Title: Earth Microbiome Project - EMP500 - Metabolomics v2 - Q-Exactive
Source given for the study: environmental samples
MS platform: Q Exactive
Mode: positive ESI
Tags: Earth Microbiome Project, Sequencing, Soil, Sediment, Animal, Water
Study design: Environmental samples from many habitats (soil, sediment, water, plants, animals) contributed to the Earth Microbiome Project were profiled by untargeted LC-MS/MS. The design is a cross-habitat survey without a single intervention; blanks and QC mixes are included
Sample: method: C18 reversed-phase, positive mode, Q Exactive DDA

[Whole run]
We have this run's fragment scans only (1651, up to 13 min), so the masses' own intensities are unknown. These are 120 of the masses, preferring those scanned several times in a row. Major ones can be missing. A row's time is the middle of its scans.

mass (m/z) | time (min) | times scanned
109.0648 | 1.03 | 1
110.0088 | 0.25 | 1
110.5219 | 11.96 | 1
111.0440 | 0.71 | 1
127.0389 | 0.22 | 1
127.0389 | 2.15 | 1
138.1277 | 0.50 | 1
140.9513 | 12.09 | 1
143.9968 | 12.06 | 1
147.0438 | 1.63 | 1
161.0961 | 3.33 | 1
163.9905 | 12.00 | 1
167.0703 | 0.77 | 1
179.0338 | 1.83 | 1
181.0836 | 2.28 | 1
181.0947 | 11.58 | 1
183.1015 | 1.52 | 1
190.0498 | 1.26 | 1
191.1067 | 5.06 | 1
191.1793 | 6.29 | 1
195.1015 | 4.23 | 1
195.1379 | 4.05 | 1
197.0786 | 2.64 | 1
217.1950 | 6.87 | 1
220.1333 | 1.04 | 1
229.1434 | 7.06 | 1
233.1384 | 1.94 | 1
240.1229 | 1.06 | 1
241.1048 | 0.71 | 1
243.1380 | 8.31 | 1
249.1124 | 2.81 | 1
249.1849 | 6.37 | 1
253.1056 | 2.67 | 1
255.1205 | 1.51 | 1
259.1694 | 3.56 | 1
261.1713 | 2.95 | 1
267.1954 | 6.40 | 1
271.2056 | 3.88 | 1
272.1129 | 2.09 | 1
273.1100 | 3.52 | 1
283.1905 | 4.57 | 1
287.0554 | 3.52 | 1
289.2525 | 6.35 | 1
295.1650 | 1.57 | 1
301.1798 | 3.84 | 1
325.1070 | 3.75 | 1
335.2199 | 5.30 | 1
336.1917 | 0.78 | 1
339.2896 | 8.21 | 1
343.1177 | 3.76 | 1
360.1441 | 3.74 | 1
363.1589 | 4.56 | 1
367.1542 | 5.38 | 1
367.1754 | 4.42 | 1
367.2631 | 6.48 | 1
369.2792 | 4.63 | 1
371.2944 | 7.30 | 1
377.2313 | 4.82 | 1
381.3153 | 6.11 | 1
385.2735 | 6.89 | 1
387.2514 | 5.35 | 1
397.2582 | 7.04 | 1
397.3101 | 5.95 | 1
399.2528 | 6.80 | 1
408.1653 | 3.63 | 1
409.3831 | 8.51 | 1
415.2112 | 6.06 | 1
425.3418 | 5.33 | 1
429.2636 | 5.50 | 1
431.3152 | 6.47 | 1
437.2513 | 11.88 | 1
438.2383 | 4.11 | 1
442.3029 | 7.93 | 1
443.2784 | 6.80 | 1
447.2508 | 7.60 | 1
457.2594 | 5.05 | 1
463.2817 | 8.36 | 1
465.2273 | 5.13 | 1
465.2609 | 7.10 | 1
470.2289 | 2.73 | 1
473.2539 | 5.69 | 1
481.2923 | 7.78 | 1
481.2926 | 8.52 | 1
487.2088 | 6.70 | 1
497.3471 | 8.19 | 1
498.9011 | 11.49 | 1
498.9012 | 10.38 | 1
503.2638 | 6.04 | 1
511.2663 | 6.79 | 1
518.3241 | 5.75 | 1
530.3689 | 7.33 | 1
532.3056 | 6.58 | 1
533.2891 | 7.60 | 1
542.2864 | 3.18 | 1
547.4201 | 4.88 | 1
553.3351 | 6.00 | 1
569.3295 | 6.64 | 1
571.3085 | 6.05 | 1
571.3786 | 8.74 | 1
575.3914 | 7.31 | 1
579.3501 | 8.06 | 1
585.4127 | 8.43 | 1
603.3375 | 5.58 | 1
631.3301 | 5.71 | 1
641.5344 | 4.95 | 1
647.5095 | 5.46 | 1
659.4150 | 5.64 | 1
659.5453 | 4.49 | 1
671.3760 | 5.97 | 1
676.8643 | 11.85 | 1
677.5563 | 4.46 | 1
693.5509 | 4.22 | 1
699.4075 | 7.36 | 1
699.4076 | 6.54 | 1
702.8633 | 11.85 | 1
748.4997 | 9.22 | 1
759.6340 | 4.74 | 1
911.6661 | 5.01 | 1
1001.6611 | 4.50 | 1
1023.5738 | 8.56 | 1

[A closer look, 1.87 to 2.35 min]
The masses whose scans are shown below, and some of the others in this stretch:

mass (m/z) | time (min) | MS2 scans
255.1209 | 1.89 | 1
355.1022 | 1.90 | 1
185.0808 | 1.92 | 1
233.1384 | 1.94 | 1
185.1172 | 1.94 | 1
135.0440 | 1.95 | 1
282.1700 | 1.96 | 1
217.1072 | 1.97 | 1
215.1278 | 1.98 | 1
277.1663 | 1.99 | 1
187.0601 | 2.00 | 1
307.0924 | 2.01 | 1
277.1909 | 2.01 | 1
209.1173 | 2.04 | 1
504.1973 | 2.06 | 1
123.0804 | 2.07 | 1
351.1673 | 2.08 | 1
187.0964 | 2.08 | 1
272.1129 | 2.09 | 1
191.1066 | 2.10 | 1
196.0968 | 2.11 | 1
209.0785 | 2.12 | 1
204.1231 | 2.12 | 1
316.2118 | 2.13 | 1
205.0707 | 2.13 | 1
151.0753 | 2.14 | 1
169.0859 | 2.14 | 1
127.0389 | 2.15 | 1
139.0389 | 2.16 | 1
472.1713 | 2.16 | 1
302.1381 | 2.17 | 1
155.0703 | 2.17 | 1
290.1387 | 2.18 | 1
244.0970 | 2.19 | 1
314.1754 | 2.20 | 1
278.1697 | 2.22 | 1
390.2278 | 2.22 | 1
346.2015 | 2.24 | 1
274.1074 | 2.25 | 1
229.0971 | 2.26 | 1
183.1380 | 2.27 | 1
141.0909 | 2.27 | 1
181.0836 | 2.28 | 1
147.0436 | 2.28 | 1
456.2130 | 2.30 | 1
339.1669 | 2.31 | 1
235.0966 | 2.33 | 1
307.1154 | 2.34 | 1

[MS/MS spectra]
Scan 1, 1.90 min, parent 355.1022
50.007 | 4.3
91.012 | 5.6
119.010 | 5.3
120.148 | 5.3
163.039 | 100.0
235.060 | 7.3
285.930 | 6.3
Ion C16H19O9+, likely [M+H]+ of C16H18O9; structure open. Class: Cinnamic acids and derivatives.
Ranked candidates for C16H18O9 [M+H]+:
  Chlorogenic Acid, O=C(C=Cc1ccc(O)c(O)c1)OC1CC(O)(C(=O)O)CC(O)C1O: 44%
  other: 56%
Annotated peaks:
  235.060: C12H11O5+
  163.039: C9H7O3+

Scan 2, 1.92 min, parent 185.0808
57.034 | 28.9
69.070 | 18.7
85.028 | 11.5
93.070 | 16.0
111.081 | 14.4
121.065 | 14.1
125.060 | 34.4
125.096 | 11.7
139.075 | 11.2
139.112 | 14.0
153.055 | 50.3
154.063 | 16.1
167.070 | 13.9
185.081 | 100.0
Formula only (level 4): C9H12O4, [M+H]+.
Annotated peaks:
  185.081: C9H13O4+ precursor
  167.070: C9H11O3+ loss of H2O
  154.063: C8H10O3+•
  153.055: C8H9O3+ loss of CH4O
  139.075: C8H11O2+ loss of CH2O2
  125.060: C7H9O2+ loss of C2H4O2
  121.065: C8H9O+ loss of CH2O2 + H2O
  111.081: C7H11O+ loss of C2H2O3
  93.070: C7H9+ loss of C2H4O4
  85.028: C4H5O2+
  69.070: C5H9+
  57.034: C3H5O+

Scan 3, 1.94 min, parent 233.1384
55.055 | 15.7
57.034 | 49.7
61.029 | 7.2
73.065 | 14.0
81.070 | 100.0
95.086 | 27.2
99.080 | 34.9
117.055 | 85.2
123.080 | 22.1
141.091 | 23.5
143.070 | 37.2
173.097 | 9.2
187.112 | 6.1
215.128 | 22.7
The ion is C11H21O5+.
Annotated peaks:
  215.128: C11H19O4+ loss of H2O
  143.070: C7H11O3+ loss of C4H10O2
  141.091: C8H13O2+ loss of C3H8O3
  123.080: C8H11O+
  117.055: C5H9O3+
  99.080: C6H11O+
  95.086: C7H11+
  81.070: C6H9+
  73.065: C4H9O+
  61.029: C2H5O2+
  57.034: C3H5O+
  55.055: C4H7+

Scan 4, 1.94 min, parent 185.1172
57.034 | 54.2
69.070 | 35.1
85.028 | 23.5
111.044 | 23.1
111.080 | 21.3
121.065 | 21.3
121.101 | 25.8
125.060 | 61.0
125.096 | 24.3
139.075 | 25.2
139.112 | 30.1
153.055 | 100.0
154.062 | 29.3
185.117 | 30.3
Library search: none. Formula: undetermined. Neutral losses: CH2O2 to 139.112, C2H6O to 139.075, C2H4O2 to 125.096. Fragments with one fitting formula: 139.112 C9H15O+, 139.075 C8H11O2+, 125.096 C8H13O+, 125.060 C7H9O2+, 111.080 C7H11O+, 111.044 C6H7O2+, 85.028 C4H5O2+, 69.070 C5H9+, 57.034 C3H5O+.

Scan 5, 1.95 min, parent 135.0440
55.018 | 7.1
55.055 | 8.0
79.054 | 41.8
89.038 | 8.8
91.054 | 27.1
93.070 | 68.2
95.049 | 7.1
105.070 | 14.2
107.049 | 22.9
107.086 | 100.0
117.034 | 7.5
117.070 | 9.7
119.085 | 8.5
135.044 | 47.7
The ion is C8H7O2+.

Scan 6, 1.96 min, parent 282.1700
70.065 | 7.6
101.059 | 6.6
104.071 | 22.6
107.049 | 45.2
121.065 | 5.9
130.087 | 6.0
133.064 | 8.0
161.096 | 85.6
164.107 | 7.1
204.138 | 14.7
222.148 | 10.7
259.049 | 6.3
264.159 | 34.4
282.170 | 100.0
Ion C15H24NO4+, likely [M+H]+ of C15H23NO4; structure open.
Annotated peaks:
  282.170: C15H24NO4+ precursor
  264.159: C15H22NO3+ loss of H2O
  222.148: C13H20NO2+ loss of C2H4O2
  204.138: C13H18NO+ loss of C2H6O3
  164.107: C10H14NO+
  161.096: C11H13O+
  133.064: C9H9O+
  130.087: C6H12NO2+
  121.065: C8H9O+
  107.049: C7H7O+
  104.071: C4H10NO2+
  101.059: C5H9O2+
  70.065: C4H8N+

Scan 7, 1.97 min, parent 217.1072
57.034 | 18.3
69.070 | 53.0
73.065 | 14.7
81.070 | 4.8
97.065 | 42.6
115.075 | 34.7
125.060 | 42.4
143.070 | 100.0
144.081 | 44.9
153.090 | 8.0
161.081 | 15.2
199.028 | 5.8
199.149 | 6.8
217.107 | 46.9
Ion C10H17O5+, likely [M+H]+ of C10H16O5; structure open.
Annotated peaks:
  217.107: C10H17O5+ precursor
  161.081: C7H13O4+ loss of C3H4O
  153.090: C9H13O2+ loss of CH2O2 + H2O
  143.070: C7H11O3+ loss of C3H6O2
  125.060: C7H9O2+ loss of C3H8O3
  115.075: C6H11O2+
  97.065: C6H9O+
  81.070: C6H9+
  73.065: C4H9O+
  69.070: C5H9+
  57.034: C3H5O+

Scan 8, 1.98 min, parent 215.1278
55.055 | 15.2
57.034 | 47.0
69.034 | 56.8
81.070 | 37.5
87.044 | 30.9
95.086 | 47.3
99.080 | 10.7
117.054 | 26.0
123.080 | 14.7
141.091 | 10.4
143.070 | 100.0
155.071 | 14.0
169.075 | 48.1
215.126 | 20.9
Ion C11H19O4+, likely [M+H]+ of C11H18O4; structure open.
Annotated peaks:
  215.126: C11H19O4+ precursor
  155.071: C8H11O3+ loss of C3H8O
  143.070: C7H11O3+ loss of C4H8O
  141.091: C8H13O2+ loss of C3H6O2
  123.080: C8H11O+ loss of C3H8O3
  117.054: C5H9O3+ loss of C6H10O
  99.080: C6H11O+
  95.086: C7H11+
  87.044: C4H7O2+
  81.070: C6H9+
  69.034: C4H5O+
  57.034: C3H5O+
  55.055: C4H7+

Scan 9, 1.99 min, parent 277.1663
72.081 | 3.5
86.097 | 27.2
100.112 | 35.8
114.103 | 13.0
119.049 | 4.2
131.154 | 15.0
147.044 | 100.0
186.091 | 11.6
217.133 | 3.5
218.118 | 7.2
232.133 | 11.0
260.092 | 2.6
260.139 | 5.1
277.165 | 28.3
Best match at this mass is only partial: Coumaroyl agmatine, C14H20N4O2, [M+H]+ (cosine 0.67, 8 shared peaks). Ranked ion formulas (unconfirmed): C14H21N4O2+ 0.90. If right, neutral C14H20N4O2, [M+H]+. If C14H21N4O2+: assigned product ions: 260.139 C14H18N3O2+, 218.118 C13H16NO2+, 186.091 C12H12NO+, 147.044 C9H7O2+, 119.049 C8H7O+, 114.103 C5H12N3+, 100.112 C6H14N+, 86.097 C5H12N+.

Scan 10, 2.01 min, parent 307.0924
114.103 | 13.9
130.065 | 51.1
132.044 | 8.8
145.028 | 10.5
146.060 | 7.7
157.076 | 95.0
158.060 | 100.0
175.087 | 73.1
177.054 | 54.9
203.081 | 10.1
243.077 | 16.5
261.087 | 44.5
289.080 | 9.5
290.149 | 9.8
Ion C14H15N2O6+, likely [M+H]+ of C14H14N2O6; structure open.
Annotated peaks:
  261.087: C13H13N2O4+ loss of CH2O2
  243.077: C13H11N2O3+ loss of CH2O2 + H2O
  203.081: C11H11N2O2+
  177.054: C10H9O3+
  175.087: C10H11N2O+
  158.060: C10H8NO+
  157.076: C10H9N2+
  146.060: C9H8NO+
  145.028: C9H5O2+
  132.044: C8H6NO+
  130.065: C9H8N+

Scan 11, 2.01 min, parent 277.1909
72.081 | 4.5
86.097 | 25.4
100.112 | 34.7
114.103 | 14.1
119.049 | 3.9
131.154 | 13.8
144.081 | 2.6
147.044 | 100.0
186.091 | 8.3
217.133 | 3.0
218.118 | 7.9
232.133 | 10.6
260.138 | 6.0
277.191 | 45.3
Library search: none. Ranked ion formulas (unconfirmed): C16H25N2O2+ 0.51. If right, neutral C16H24N2O2, [M+H]+. If C16H25N2O2+: assigned ions: 232.133 C14H18NO2+, 218.118 C13H16NO2+, 147.044 C9H7O2+, 131.154 C7H19N2+, 100.112 C6H14N+, 86.097 C5H12N+, 72.081 C4H10N+. Neutral losses: C2H7N to 232.133.

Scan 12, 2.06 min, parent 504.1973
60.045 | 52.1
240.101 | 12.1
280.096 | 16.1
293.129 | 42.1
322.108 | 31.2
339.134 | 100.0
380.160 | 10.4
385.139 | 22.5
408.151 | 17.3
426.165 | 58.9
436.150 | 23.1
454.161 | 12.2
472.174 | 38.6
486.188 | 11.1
Best ion formula, uncertain: C24H30N3O9+.
Annotated peaks:
  486.188: C24H28N3O8+ loss of H2O
  454.161: C23H24N3O7+
  436.150: C23H22N3O6+
  426.165: C22H24N3O6+ loss of C2H6O3
  385.139: C20H21N2O6+
  380.160: C21H22N3O4+
  339.134: C19H19N2O4+
  322.108: C19H16NO4+
  293.129: C18H17N2O2+
  280.096: C17H14NO3+
  240.101: C15H14NO2+
  60.045: C2H6NO+

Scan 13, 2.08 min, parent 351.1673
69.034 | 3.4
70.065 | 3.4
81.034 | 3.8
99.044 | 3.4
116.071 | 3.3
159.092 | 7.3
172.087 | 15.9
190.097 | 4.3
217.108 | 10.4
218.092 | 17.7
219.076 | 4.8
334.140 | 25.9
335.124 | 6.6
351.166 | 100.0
Best ion formula, uncertain: C16H23N4O5+.
Annotated peaks:
  351.166: C16H23N4O5+ precursor
  334.140: C16H20N3O5+ loss of NH3
  219.076: C11H11N2O3+
  218.092: C11H12N3O2+
  217.108: C11H13N4O+
  190.097: C10H12N3O+
  172.087: C10H10N3+
  159.092: C10H11N2+
  116.071: C5H10NO2+
  99.044: C5H7O2+
  81.034: C5H5O+
  70.065: C4H8N+
  69.034: C4H5O+

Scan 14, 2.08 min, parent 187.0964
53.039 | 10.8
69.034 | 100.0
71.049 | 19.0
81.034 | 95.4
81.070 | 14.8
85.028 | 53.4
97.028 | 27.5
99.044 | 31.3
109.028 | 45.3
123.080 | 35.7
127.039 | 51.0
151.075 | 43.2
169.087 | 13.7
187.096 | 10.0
The ion is C9H15O4+.
Annotated peaks:
  187.096: C9H15O4+ precursor
  169.087: C9H13O3+ loss of H2O
  151.075: C9H11O2+ loss of 2 H2O
  127.039: C6H7O3+ loss of C3H8O
  123.080: C8H11O+ loss of CH2O2 + H2O
  109.028: C6H5O2+
  99.044: C5H7O2+ loss of C4H8O2
  97.028: C5H5O2+ loss of C4H10O2
  85.028: C4H5O2+
  81.070: C6H9+
  81.034: C5H5O+
  71.049: C4H7O+
  69.034: C4H5O+
  53.039: C4H5+

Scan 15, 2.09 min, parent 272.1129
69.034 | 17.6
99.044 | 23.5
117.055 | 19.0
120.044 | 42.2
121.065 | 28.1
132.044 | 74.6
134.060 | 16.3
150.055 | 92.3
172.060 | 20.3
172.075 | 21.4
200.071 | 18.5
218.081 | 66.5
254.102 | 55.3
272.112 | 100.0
Tentatively O=C(O)c1ccccc1NCC(O)C(O)C(O)CO (C12H17NO6, [M+H]+). Class: Benzene and substituted derivatives.
Ranked candidates for C12H17NO6 [M+H]+:
  O=C(O)c1ccccc1NCC(O)C(O)C(O)CO: 69%
  other: 31%
Annotated peaks:
  272.112: C12H18NO6+ precursor
  254.102: C12H16NO5+ loss of H2O
  218.081: C12H12NO3+ loss of 3 H2O
  200.071: C12H10NO2+
  172.075: C11H10NO+
  172.060: C7H10NO4+
  150.055: C8H8NO2+
  134.060: C8H8NO+
  132.044: C8H6NO+
  121.065: C8H9O+
  120.044: C7H6NO+
  117.055: C5H9O3+
  99.044: C5H7O2+
  69.034: C4H5O+

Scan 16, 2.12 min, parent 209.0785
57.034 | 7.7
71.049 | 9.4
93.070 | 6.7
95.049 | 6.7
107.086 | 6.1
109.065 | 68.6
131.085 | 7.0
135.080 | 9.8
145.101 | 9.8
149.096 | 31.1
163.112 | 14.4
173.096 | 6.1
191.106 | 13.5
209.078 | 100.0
Ion C9H14NaO4+, likely [M+Na]+ of C9H14O4; structure open. This ion alone may not settle the call.
Annotated peaks:
  209.078: C9H14NaO4+ precursor
  135.080: C9H11O+
  109.065: C7H9O+
  107.086: C8H11+
  95.049: C6H7O+
  93.070: C7H9+
  71.049: C4H7O+
  57.034: C3H5O+

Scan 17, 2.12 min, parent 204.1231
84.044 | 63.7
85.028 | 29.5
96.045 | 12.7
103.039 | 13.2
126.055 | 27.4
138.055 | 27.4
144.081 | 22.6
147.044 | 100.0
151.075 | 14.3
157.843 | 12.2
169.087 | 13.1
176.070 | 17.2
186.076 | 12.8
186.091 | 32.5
Elutes with scan 16, and together they fit one molecule, C9H14O4, as [M+Na]+ there and [M+NH4]+ here. So this ion is probably C9H18NO4+.

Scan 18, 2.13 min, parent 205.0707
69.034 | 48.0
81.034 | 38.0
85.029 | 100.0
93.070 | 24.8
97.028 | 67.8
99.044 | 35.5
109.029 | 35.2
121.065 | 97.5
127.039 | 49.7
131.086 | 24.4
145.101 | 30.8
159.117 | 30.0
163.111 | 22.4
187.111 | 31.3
The ion is C8H13O6+.
Annotated peaks:
  127.039: C6H7O3+ loss of C2H6O3
  109.029: C6H5O2+
  99.044: C5H7O2+
  97.028: C5H5O2+
  93.070: C7H9+
  85.029: C4H5O2+
  81.034: C5H5O+
  69.034: C4H5O+

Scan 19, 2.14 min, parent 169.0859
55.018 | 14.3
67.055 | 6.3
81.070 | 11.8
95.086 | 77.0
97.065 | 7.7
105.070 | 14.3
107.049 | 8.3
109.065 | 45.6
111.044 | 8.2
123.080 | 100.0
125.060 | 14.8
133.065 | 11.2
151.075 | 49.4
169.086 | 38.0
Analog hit: Terrein | CCCC1CC(=O)C(=O)C1=O | [M+H]+ | delta +14.0157 | +CH2. Ion C9H13O3+, neutral C9H12O3. Reads as one more CH2 (methylated form or homolog). The formula is firmer than the structure.
Annotated peaks:
  169.086: C9H13O3+ precursor
  151.075: C9H11O2+ loss of H2O
  133.065: C9H9O+ loss of 2 H2O
  125.060: C7H9O2+ loss of C2H4O
  123.080: C8H11O+ loss of CH2O2
  111.044: C6H7O2+ loss of C3H6O
  109.065: C7H9O+ loss of C2H4O2
  107.049: C7H7O+ loss of C2H6O2
  105.070: C8H9+ loss of CH2O2 + H2O
  97.065: C6H9O+ loss of C3H4O2
  95.086: C7H11+ loss of C2H2O3
  81.070: C6H9+ loss of C3H4O3
  67.055: C5H7+
  55.018: C3H3O+

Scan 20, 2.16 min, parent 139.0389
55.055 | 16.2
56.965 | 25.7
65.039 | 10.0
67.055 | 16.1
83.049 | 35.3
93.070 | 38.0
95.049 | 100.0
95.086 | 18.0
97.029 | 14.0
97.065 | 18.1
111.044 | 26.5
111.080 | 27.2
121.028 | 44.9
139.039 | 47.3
Ion C7H7O3+, likely [M+H]+ of C7H6O3; structure open.
Ranked candidates for C7H6O3 [M+H]+:
  3-(furan-2-yl)prop-2-enoic acid, O=C(O)C=Cc1ccco1: 13%
  5-(2-oxopropylidene)furan-2-one, CC(=O)C=C1C=CC(=O)O1: 5%
  other: 82%
Annotated peaks:
  139.039: C7H7O3+ precursor
  121.028: C7H5O2+ loss of H2O
  111.044: C6H7O2+ loss of CO
  97.029: C5H5O2+ loss of C2H2O
  95.049: C6H7O+ loss of CO2
  83.049: C5H7O+ loss of C2O2
  67.055: C5H7+ loss of C2O3
  65.039: C5H5+ loss of C2H2O3
  55.055: C4H7+ loss of C3O3

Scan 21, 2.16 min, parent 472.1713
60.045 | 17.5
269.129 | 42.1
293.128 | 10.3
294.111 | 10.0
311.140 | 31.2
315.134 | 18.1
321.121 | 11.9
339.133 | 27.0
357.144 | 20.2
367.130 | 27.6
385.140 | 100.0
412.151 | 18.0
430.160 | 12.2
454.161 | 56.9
Ion C23H26N3O8+, likely [M+H]+ of C23H25N3O8; structure open. Class: Carboxylic acids and derivatives.
Annotated peaks:
  454.161: C23H24N3O7+ loss of H2O
  430.160: C21H24N3O7+ loss of C2H2O
  385.140: C20H21N2O6+ loss of C3H5NO2
  367.130: C20H19N2O5+
  357.144: C19H21N2O5+
  339.133: C19H19N2O4+
  321.121: C16H19NO6+•
  315.134: C17H19N2O4+
  311.140: C18H19N2O3+
  293.128: C18H17N2O2+
  269.129: C16H17N2O2+
  60.045: C2H6NO+

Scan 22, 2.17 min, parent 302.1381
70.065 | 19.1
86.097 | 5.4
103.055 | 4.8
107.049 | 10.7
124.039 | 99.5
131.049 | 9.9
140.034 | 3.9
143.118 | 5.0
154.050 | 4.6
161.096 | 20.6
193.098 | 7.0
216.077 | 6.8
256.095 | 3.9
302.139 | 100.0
Best ion formula, uncertain: C17H20NO4+. This scan alone may not settle the call.
Annotated peaks:
  302.139: C17H20NO4+ precursor
  161.096: C11H13O+
  154.050: C7H8NO3+
  131.049: C9H7O+
  107.049: C7H7O+
  103.055: C8H7+

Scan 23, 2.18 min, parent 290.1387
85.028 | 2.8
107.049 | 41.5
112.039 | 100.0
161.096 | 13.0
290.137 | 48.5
The ion is C16H20NO4+.
Annotated peaks:
  290.137: C16H20NO4+ precursor
  161.096: C11H13O+
  112.039: C5H6NO2+
  107.049: C7H7O+

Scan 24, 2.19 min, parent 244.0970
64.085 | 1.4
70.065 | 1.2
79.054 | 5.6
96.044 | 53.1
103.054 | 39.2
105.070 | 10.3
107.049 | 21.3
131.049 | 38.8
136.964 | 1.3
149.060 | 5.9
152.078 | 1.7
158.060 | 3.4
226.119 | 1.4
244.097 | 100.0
The ion is C14H14NO3+. Class: Phenylpropanoic acids.
Annotated peaks:
  244.097: C14H14NO3+ precursor
  158.060: C10H8NO+ loss of C4H6O2
  149.060: C9H9O2+ loss of C5H5NO
  131.049: C9H7O+
  107.049: C7H7O+
  105.070: C8H9+
  103.054: C8H7+
  96.044: C5H6NO+
  79.054: C6H7+

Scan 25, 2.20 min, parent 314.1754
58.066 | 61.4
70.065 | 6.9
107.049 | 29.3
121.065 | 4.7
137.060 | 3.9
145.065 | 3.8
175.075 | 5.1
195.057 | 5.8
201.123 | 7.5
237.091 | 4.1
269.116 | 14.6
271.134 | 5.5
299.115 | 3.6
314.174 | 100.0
[M]+, C19H24NO3, c1(CC2c3cc(OC)c(O)cc3CC[N+]2(C)C)ccc(O)cc1, Lotusine [level 2] Alternative with the same formula: Magnocurarine (COc1cc2c(cc1O)C(Cc1ccc(O)cc1)[N+](C)(C)CC2). Belongs to Organoheterocyclic compounds / Isoquinolines and derivatives.
Annotated peaks:
  314.174: C19H24NO3+ precursor
  271.134: C17H19O3+ loss of C2H5N
  237.091: C16H13O2+
  175.075: C11H11O2+
  145.065: C10H9O+
  137.060: C8H9O2+
  121.065: C8H9O+
  107.049: C7H7O+
  58.066: C3H8N+

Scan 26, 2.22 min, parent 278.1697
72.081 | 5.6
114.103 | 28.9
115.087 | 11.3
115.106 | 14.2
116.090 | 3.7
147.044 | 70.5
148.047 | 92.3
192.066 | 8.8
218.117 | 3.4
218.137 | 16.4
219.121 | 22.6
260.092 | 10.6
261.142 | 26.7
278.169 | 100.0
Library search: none. Formula: undetermined. Neutral losses: NH3 to 261.142. Fragments with one fitting formula: 115.087 C5H11N2O+, 114.103 C5H12N3+, 72.081 C4H10N+.

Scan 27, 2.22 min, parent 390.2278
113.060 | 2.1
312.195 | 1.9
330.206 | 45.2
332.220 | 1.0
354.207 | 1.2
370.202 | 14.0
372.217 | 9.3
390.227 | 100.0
The ion is C22H32NO5+. Class: Prenol lipids.
Annotated peaks:
  390.227: C22H32NO5+ precursor
  372.217: C22H30NO4+ loss of H2O
  330.206: C20H28NO3+ loss of C2H4O2
  312.195: C20H26NO2+ loss of C2H6O3
  113.060: C6H9O2+

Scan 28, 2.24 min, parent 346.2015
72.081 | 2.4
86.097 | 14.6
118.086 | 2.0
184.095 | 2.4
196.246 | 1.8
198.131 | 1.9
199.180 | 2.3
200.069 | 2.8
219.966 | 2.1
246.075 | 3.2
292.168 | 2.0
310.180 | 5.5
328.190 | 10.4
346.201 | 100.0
Best ion formula, uncertain: C20H28NO4+.
Annotated peaks:
  346.201: C20H28NO4+ precursor
  328.190: C20H26NO3+ loss of H2O
  310.180: C20H24NO2+ loss of 2 H2O
  292.168: C17H24O4+•
  246.075: C13H12NO4+
  118.086: C5H12NO2+
  86.097: C5H12N+
  72.081: C4H10N+

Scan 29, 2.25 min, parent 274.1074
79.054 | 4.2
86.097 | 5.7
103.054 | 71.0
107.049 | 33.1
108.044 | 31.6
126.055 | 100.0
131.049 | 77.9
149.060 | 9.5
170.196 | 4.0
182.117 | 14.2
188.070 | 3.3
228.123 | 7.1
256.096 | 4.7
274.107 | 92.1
The ion is C15H16NO4+.
Ranked candidates for C15H15NO4 [M+H]+:
  Cc1cc(O)cc(=O)n1C(Cc1ccccc1)C(=O)O: 18%
  Cc1c(O)c(=O)ccn1C(Cc1ccccc1)C(=O)O: 16%
  other: 66%
Annotated peaks:
  274.107: C15H16NO4+ precursor
  256.096: C15H14NO3+ loss of H2O
  149.060: C9H9O2+
  131.049: C9H7O+
  126.055: C6H8NO2+
  108.044: C6H6NO+
  107.049: C7H7O+
  103.054: C8H7+
  79.054: C6H7+

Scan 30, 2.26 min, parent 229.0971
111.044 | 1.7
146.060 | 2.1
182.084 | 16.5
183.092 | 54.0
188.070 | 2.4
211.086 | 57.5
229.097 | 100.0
Ion C13H13N2O2+, likely [M+H]+ of C13H12N2O2; structure open.
Ranked candidates for C13H12N2O2 [M+H]+:
  1,4,10,10a-tetrahydrophenazine-1-carboxylic acid, O=C(O)C1C=CCC2=Nc3ccccc3NC21: 19%
  other: 81%
Annotated peaks:
  229.097: C13H13N2O2+ precursor
  211.086: C13H11N2O+ loss of H2O
  188.070: C11H10NO2+ loss of C2H3N
  183.092: C12H11N2+ loss of CH2O2
  182.084: C12H10N2+•

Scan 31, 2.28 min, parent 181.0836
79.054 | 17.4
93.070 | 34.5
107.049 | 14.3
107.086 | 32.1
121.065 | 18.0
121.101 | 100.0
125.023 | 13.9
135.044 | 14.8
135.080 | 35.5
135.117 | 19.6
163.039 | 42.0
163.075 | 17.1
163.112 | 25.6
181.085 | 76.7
Best ion formula, uncertain: C10H13O3+.
Annotated peaks:
  181.085: C10H13O3+ precursor
  163.075: C10H11O2+ loss of H2O
  135.080: C9H11O+ loss of CH2O2
  135.044: C8H7O2+ loss of C2H6O
  125.023: C6H5O3+ loss of C4H8
  121.065: C8H9O+ loss of C2H4O2
  107.086: C8H11+ loss of C2H2O3
  107.049: C7H7O+ loss of C3H6O2
  93.070: C7H9+ loss of C3H4O3
  79.054: C6H7+

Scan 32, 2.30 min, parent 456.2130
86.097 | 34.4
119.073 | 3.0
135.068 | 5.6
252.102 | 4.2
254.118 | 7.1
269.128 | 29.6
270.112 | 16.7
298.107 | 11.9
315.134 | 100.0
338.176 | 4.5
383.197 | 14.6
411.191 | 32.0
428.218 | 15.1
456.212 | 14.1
Tentatively Renieramide, CC(C)CC1NC(=O)C(N)Cc2ccc(O)c(c2)Oc2ccc(cc2)CC(C(=O)O)NC1=O or a related isomer (C24H29N3O6, [M+H]+). Class: Carboxylic acids and derivatives.
Annotated peaks:
  456.212: C24H30N3O6+ precursor
  428.218: C23H30N3O5+ loss of CO
  411.191: C23H27N2O5+ loss of CH3NO
  383.197: C22H27N2O4+ loss of C2H3NO2
  338.176: C21H24NO3+
  315.134: C17H19N2O4+
  298.107: C17H16NO4+
  270.112: C16H16NO3+
  269.128: C16H17N2O2+
  254.118: C16H16NO2+
  252.102: C16H14NO2+
  86.097: C5H12N+

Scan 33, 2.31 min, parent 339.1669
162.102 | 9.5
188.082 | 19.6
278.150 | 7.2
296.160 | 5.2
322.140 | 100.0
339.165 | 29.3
Ion C15H23N4O5+, likely [M+H]+ of C15H22N4O5; structure open.
Ranked candidates for C15H22N4O5 [M+H]+:
  Cc1cc2nc(NC(N)=O)n(CC(O)C(O)C(O)CO)c2cc1C (in silico): 14%
  other: 86%
Annotated peaks:
  339.165: C15H23N4O5+ precursor
  322.140: C15H20N3O5+ loss of NH3
  296.160: C14H22N3O4+ loss of HNCO
  278.150: C14H20N3O3+ loss of CH3NO2
  188.082: C10H10N3O+
  162.102: C9H12N3+

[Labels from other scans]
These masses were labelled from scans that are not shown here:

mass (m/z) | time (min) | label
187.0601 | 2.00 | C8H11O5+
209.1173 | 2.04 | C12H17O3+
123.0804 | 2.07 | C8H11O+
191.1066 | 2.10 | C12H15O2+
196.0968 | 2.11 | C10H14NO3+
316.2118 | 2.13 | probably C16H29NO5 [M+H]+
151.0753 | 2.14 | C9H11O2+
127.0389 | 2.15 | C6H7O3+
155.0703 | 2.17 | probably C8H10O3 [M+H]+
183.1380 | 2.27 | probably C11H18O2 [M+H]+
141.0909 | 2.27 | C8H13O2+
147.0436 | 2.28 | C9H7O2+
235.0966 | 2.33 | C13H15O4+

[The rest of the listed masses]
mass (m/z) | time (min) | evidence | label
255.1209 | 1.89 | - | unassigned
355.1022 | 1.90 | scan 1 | probably C16H18O9 [M+H]+
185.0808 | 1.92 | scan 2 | probably C9H12O4 [M+H]+
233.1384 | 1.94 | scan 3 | C11H21O5+
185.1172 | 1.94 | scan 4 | unassigned
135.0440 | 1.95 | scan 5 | probably C8H7O2+
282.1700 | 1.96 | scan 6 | probably C15H23NO4 [M+H]+
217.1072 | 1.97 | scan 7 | probably C10H16O5 [M+H]+
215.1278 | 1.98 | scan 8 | probably C11H18O4 [M+H]+
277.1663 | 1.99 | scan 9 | unassigned
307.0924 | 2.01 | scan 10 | probably C14H14N2O6 [M+H]+
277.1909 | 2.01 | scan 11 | unassigned
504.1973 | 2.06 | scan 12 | tentatively C24H30N3O9+
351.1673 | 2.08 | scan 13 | tentatively C16H23N4O5+
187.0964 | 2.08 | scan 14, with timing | probably [M+H]+ of the molecule that gives 209.0785 (C9H14O4)
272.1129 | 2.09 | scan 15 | tentatively O=C(O)c1ccccc1NCC(O)C(O)C(O)CO, C12H17NO6 [M+H]+
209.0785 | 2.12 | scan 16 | probably C9H14O4 [M+Na]+
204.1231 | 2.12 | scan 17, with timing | probably [M+NH4]+ of the molecule that gives 209.0785 (C9H14O4)
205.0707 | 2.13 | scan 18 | C8H13O6+
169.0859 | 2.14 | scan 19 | probably C9H12O3 [M+H]+
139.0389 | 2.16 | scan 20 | probably C7H6O3 [M+H]+
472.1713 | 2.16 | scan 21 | probably C23H25N3O8 [M+H]+
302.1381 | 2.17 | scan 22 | tentatively C17H20NO4+
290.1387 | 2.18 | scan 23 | C16H20NO4+
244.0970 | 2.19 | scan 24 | C14H14NO3+
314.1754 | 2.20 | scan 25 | putatively Lotusine or an isomer, C19H24NO3 [M]+
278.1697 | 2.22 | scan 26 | unassigned
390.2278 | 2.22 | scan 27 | C22H32NO5+
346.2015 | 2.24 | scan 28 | tentatively C20H28NO4+
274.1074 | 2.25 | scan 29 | C15H16NO4+
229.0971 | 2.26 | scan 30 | probably C13H12N2O2 [M+H]+
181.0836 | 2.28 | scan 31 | tentatively C10H13O3+
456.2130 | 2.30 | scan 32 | tentatively Renieramide or an isomer, C24H29N3O6 [M+H]+
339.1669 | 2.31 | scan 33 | probably C15H22N4O5 [M+H]+
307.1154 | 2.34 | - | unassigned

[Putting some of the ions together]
- At 2.12 min, 3 masses probably come from one molecule, C9H14O4: 209.0785 [M+Na]+, 187.0964 [M+H]+ and 204.1231 [M+NH4]+.